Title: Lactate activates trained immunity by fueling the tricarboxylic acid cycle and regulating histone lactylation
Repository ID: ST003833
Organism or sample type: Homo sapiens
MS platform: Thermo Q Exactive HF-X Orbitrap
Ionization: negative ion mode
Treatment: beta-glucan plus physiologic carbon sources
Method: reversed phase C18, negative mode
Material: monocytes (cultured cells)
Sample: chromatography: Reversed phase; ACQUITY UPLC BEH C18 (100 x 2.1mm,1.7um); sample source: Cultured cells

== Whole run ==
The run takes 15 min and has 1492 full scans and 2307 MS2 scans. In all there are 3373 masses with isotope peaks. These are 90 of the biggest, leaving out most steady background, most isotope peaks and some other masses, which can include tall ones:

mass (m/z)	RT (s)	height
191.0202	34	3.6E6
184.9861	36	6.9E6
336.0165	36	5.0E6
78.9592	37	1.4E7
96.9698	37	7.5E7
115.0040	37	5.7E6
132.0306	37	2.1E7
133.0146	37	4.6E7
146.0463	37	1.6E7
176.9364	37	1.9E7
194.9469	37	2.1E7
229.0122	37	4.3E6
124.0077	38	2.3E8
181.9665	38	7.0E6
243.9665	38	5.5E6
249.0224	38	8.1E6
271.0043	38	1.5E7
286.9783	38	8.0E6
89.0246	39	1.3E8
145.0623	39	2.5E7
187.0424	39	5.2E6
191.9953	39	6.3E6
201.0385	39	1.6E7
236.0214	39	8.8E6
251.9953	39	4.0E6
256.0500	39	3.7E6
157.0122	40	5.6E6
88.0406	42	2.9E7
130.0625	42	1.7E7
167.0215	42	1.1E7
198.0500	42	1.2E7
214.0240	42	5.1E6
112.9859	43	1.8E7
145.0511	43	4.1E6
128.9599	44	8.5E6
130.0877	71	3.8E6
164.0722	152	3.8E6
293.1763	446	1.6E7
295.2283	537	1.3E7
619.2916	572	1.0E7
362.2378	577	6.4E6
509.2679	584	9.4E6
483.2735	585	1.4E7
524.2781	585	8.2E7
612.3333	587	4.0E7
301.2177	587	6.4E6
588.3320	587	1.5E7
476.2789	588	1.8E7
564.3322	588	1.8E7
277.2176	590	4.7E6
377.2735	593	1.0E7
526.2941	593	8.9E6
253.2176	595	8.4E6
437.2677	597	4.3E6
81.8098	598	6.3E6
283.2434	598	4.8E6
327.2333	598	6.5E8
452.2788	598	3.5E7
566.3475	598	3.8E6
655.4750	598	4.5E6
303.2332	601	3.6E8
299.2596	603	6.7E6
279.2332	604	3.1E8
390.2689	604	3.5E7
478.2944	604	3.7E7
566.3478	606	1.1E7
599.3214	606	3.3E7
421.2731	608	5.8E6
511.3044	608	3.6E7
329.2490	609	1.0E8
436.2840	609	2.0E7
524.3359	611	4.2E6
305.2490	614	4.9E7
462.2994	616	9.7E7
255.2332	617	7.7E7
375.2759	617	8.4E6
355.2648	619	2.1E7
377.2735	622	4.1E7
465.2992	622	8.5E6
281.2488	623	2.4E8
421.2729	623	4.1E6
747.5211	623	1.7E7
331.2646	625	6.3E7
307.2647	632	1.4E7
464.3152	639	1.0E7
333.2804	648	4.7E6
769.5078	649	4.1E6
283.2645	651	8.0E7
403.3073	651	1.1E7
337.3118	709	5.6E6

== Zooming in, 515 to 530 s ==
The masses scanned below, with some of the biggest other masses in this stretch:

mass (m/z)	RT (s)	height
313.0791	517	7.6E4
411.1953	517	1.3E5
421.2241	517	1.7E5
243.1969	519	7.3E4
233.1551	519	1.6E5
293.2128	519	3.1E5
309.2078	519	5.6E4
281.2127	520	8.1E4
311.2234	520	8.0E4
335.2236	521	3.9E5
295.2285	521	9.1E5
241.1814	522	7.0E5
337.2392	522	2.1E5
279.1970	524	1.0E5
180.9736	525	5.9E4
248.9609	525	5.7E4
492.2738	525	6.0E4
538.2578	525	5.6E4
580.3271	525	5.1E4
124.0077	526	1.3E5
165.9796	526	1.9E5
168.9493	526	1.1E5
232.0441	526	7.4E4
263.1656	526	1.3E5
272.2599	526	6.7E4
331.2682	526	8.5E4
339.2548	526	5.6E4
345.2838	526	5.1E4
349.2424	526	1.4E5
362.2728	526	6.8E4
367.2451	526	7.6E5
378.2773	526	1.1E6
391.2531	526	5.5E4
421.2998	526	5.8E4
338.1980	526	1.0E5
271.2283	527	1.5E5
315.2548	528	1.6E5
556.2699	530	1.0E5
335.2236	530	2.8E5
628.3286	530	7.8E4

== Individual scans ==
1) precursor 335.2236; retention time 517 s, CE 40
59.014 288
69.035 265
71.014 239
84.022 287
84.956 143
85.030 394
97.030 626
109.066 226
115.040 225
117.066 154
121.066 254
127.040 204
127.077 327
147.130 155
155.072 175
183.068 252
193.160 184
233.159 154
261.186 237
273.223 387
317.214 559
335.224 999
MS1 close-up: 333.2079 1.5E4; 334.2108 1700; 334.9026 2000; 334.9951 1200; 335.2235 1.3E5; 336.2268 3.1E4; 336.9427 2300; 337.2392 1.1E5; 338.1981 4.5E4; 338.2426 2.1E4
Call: Composition C20H31O4-; not identified further. Confidence 1.00. Likely class: Fatty Acyls.
Fragment ions:
- 59.014 C2H3O2-
- 69.035 C4H5O-
- 71.014 C3H3O2-
- 85.030 C4H5O2-
- 97.030 C5H5O2-
- 109.066 C7H9O-
- 115.040 C5H7O3-
- 121.066 C8H9O-
- 127.040 C6H7O3-
- 127.077 C7H11O2-
- 155.072 C8H11O3-
- 183.068 C9H11O4-
- 193.160 C13H21O-
- 261.186 C17H25O2- (loss of C3H6O2)
- 273.223 C19H29O- (loss of CH2O3)
- 317.214 C20H29O3- (loss of H2O)
- 335.224 C20H31O4- (precursor)

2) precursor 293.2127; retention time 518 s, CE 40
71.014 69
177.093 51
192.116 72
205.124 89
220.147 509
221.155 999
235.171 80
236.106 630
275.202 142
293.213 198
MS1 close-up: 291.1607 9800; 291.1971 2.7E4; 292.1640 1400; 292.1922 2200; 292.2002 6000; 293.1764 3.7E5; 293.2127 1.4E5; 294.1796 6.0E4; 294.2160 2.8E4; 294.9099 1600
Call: Ion C18H29O3-, likely [M-H]- of C18H30O3; structure open. Confidence 0.97.
Fragment ions:
- 71.014 C3H3O2-
- 177.093 C11H13O2-
- 205.124 C13H17O2- (loss of C5H12O)
- 221.155 C14H21O2- (loss of C4H8O)
- 235.171 C15H23O2- (loss of C3H6O)
- 275.202 C18H27O2- (loss of H2O)
- 293.213 C18H29O3- (precursor)

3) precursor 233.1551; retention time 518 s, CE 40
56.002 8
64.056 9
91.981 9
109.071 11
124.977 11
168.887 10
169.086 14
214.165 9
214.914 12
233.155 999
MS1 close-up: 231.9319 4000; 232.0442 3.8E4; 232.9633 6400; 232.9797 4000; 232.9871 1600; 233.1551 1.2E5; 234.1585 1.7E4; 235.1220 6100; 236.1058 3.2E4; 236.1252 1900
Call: Composition C15H21O2-; not identified further. Possibly formed in the source.

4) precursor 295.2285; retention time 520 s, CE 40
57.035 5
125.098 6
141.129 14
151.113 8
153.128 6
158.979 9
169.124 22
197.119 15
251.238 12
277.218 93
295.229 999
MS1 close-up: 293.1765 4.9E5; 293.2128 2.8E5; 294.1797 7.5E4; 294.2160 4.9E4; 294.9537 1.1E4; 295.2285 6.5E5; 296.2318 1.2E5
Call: Probably FA 18:2;O, C18H32O3, as [M-H]-. Confidence 0.71.
Fragment ions:
- 57.035 C3H5O-
- 125.098 C8H13O-
- 141.129 C9H17O-
- 151.113 C10H15O-
- 153.128 C10H17O-
- 169.124 C10H17O2-
- 197.119 C11H17O3- (loss of C7H14)
- 251.238 C17H31O- (loss of CO2)
- 277.218 C18H29O2- (loss of H2O)
- 295.229 C18H31O3- (precursor)

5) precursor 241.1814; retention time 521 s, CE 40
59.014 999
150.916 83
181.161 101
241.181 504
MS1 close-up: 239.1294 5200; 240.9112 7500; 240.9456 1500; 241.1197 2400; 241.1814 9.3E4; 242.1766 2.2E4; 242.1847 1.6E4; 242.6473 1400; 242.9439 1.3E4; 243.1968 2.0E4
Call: Composition C14H25O3-; not identified further. Confidence 1.00.
Fragment ions:
- 59.014 C2H3O2-
- 181.161 C12H21O- (loss of C2H4O2)
- 241.181 C14H25O3- (precursor)

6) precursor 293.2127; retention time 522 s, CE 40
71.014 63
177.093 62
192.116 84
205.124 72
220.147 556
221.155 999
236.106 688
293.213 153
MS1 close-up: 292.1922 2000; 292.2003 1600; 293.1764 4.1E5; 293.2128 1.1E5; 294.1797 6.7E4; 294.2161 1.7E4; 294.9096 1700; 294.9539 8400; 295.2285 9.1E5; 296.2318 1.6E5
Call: Ion C18H29O3-, likely [M-H]- of C18H30O3; structure open. Confidence 0.97.
Fragment ions:
- 71.014 C3H3O2-
- 177.093 C11H13O2-
- 205.124 C13H17O2- (loss of C5H12O)
- 221.155 C14H21O2- (loss of C4H8O)
- 293.213 C18H29O3- (precursor)

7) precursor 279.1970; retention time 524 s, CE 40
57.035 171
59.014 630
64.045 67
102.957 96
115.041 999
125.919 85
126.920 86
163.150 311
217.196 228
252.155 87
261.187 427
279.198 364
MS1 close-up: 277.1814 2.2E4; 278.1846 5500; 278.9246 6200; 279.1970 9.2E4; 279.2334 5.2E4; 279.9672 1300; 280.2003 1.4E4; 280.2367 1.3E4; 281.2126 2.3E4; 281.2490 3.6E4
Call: Composition C17H27O3-; not identified further. Confidence 0.99. Likely class: Fatty Acyls.
Fragment ions:
- 57.035 C3H5O-
- 59.014 C2H3O2-
- 115.041 C5H7O3-
- 163.150 C12H19-
- 217.196 C16H25- (loss of CH2O3)
- 261.187 C17H25O2- (loss of H2O)
- 279.198 C17H27O3- (precursor)

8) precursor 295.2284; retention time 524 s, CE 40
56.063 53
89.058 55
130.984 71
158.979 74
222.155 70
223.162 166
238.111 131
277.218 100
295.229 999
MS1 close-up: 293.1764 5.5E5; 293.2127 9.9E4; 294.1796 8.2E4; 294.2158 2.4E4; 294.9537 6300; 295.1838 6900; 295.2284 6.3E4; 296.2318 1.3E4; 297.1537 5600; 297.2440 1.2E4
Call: Composition C18H31O3-; not identified further.

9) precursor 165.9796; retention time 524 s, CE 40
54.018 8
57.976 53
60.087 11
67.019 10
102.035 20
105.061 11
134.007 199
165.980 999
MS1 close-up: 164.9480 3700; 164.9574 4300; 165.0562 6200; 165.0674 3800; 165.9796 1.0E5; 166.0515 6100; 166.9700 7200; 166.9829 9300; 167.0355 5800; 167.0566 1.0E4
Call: [M-H]- of C7H5NS2; probably 2-Mercaptobenzothiazole, Sc1nc2ccccc2s1 or a near isomer. Confidence 0.82. Likely class: Benzothiazoles.
Fragment ions:
- 57.976 CNS-
- 102.035 C7H4N- (loss of S2)
- 134.007 C7H4NS- (loss of S)
- 165.980 C7H4NS2- (precursor)
Structure candidates for C7H5NS2 [M-H]-, most likely first:
- 2-Mercaptobenzothiazole, Sc1nc2ccccc2s1: 0.46
- not listed: 0.54

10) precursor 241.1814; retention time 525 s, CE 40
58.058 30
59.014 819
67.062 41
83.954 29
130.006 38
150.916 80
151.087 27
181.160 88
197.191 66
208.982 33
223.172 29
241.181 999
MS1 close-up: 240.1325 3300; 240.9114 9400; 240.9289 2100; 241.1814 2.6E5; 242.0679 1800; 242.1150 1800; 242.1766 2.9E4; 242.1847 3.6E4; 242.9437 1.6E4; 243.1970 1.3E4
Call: Composition C14H25O3-; not identified further. Confidence 1.00.
Fragment ions:
- 59.014 C2H3O2-
- 181.160 C12H21O- (loss of C2H4O2)
- 197.191 C13H25O- (loss of CO2)
- 241.181 C14H25O3- (precursor)

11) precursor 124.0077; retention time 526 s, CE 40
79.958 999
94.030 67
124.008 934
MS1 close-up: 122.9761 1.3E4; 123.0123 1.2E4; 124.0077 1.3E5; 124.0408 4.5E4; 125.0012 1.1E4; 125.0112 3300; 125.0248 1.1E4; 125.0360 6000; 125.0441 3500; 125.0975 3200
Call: [M-H]- of C2H7NO3S: Taurine, NCCS(=O)(=O)O. Confidence 0.95. Likely class: Organic sulfonic acids and derivatives.
Structure candidates for C2H7NO3S [M-H]-, most likely first:
- Taurine, NCCS(=O)(=O)O: 0.95
- not listed: 0.05

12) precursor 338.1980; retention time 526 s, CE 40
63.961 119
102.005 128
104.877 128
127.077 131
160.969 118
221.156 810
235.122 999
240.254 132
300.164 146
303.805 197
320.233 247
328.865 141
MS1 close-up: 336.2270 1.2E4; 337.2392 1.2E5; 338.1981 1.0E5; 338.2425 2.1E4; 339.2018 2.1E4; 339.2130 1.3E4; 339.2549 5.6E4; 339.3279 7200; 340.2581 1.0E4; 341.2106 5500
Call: Ranked ion formulas (unconfirmed): C18H28NO5- 0.59. The first would be C18H29NO5 as [M-H]-. If C18H28NO5-: peaks explained: 221.156 C14H21O2-, 127.077 C7H11O2-. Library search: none.

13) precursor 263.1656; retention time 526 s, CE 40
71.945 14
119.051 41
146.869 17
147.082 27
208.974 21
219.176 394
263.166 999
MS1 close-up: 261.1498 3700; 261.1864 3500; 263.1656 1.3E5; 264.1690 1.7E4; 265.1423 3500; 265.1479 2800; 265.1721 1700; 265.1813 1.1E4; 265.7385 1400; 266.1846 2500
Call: Ion C16H23O3-, likely [M-H]- of C16H24O3; structure open. Confidence 0.89.
Fragment ions:
- 119.051 C8H7O-
- 147.082 C10H11O-
- 219.176 C15H23O- (loss of CO2)
- 263.166 C16H23O3- (precursor)

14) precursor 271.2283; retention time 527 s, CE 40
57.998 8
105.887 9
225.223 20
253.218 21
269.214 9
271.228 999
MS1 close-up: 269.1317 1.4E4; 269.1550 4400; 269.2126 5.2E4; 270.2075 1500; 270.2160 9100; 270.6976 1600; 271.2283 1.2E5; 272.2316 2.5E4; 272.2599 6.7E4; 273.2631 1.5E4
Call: Composition C16H31O3-; not identified further. Confidence 1.00.
Fragment ions:
- 225.223 C15H29O- (loss of CH2O2)
- 253.218 C16H29O2- (loss of H2O)
- 271.228 C16H31O3- (precursor)

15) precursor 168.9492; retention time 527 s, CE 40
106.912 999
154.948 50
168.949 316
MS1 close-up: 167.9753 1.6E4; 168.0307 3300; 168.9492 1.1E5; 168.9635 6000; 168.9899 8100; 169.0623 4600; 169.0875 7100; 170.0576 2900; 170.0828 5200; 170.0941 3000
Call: Reads as inorganic or metal-containing ion. Confidence 0.65.

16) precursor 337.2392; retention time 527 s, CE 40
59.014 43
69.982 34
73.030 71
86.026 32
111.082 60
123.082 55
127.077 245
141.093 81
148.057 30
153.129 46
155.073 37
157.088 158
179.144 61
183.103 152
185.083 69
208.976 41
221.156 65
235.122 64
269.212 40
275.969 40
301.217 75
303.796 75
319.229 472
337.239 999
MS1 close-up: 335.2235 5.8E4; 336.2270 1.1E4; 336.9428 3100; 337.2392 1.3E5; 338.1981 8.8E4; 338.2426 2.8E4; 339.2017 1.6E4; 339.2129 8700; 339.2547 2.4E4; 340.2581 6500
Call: Level 3: C20H34O4 | [M-H]- | FA 20:3;O2 or isomer. Compound class: fatty acid.
Fragment ions:
- 59.014 C2H3O2-
- 73.030 C3H5O2-
- 111.082 C7H11O-
- 123.082 C8H11O-
- 127.077 C7H11O2-
- 141.093 C8H13O2-
- 155.073 C8H11O3-
- 157.088 C8H13O3-
- 179.144 C12H19O-
- 185.083 C9H13O4-
- 301.217 C20H29O2- (loss of 2 H2O)
- 319.229 C20H31O3- (loss of H2O)
- 337.239 C20H33O4- (precursor)

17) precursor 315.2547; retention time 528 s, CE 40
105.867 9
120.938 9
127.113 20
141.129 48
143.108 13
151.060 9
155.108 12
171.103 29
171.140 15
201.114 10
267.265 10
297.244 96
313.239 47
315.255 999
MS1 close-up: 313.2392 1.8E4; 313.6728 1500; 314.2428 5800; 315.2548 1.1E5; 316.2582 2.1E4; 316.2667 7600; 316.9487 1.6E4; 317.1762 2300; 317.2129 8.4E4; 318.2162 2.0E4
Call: [M-H]-, C18H36O4, C(CC)CCCCCC(O)C(O)CCCCCCCC(=O)O, 9,10-Dihydroxystearic acid [level 2] Shorthand FA 18:0;O2. Branching and double-bond position are not determined by this spectrum.
Fragment ions:
- 127.113 C8H15O-
- 141.129 C9H17O-
- 155.108 C9H15O2-
- 171.103 C9H15O3-
- 171.140 C10H19O2-
- 201.114 C10H17O4-
- 297.244 C18H33O3- (loss of H2O)
- 315.255 C18H35O4- (precursor)

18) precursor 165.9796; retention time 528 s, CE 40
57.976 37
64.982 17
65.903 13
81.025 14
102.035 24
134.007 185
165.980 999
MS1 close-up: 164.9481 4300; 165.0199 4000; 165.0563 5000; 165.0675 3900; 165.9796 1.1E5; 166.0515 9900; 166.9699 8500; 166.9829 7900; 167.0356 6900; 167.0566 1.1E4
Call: [M-H]- of C7H5NS2; probably 2-Mercaptobenzothiazole, Sc1nc2ccccc2s1 or a near isomer. Confidence 0.82. Likely class: Benzothiazoles.
Fragment ions:
- 57.976 CNS-
- 102.035 C7H4N- (loss of S2)
- 134.007 C7H4NS- (loss of S)
- 165.980 C7H4NS2- (precursor)
Structure candidates for C7H5NS2 [M-H]-, most likely first:
- 2-Mercaptobenzothiazole, Sc1nc2ccccc2s1: 0.45
- not listed: 0.55

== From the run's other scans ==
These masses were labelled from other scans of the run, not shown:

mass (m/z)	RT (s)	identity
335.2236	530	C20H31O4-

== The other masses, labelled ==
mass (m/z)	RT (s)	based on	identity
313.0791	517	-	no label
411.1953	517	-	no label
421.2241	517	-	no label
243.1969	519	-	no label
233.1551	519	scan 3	probably C15H21O2-
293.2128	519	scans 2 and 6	probably C18H30O3 [M-H]-
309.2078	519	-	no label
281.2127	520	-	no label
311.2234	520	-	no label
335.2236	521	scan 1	C20H31O4-
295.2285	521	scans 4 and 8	likely FA 18:2;O, C18H32O3 [M-H]-
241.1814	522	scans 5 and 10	C14H25O3-
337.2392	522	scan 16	tentatively FA 20:3;O2 or an isomer, C20H34O4 [M-H]-
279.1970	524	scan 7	C17H27O3-
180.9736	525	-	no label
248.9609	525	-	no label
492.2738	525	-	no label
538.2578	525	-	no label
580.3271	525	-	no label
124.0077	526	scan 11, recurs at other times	Taurine, C2H7NO3S [M-H]- (perhaps background, or a peak's tail)
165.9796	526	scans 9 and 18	likely 2-Mercaptobenzothiazole or an isomer, C7H5NS2 [M-H]-, usually a lab contaminant
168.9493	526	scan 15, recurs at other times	probably an inorganic or metal-containing ion (perhaps background, or a peak's tail)
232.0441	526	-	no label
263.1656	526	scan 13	probably C16H24O3 [M-H]-
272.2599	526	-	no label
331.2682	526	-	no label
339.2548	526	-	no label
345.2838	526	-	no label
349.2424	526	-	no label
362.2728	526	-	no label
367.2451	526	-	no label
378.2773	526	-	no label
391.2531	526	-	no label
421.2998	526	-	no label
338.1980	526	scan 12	no label
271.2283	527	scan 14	C16H31O3-
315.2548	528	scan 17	putatively 9,10-Dihydroxystearic acid or an isomer, C18H36O4 [M-H]-
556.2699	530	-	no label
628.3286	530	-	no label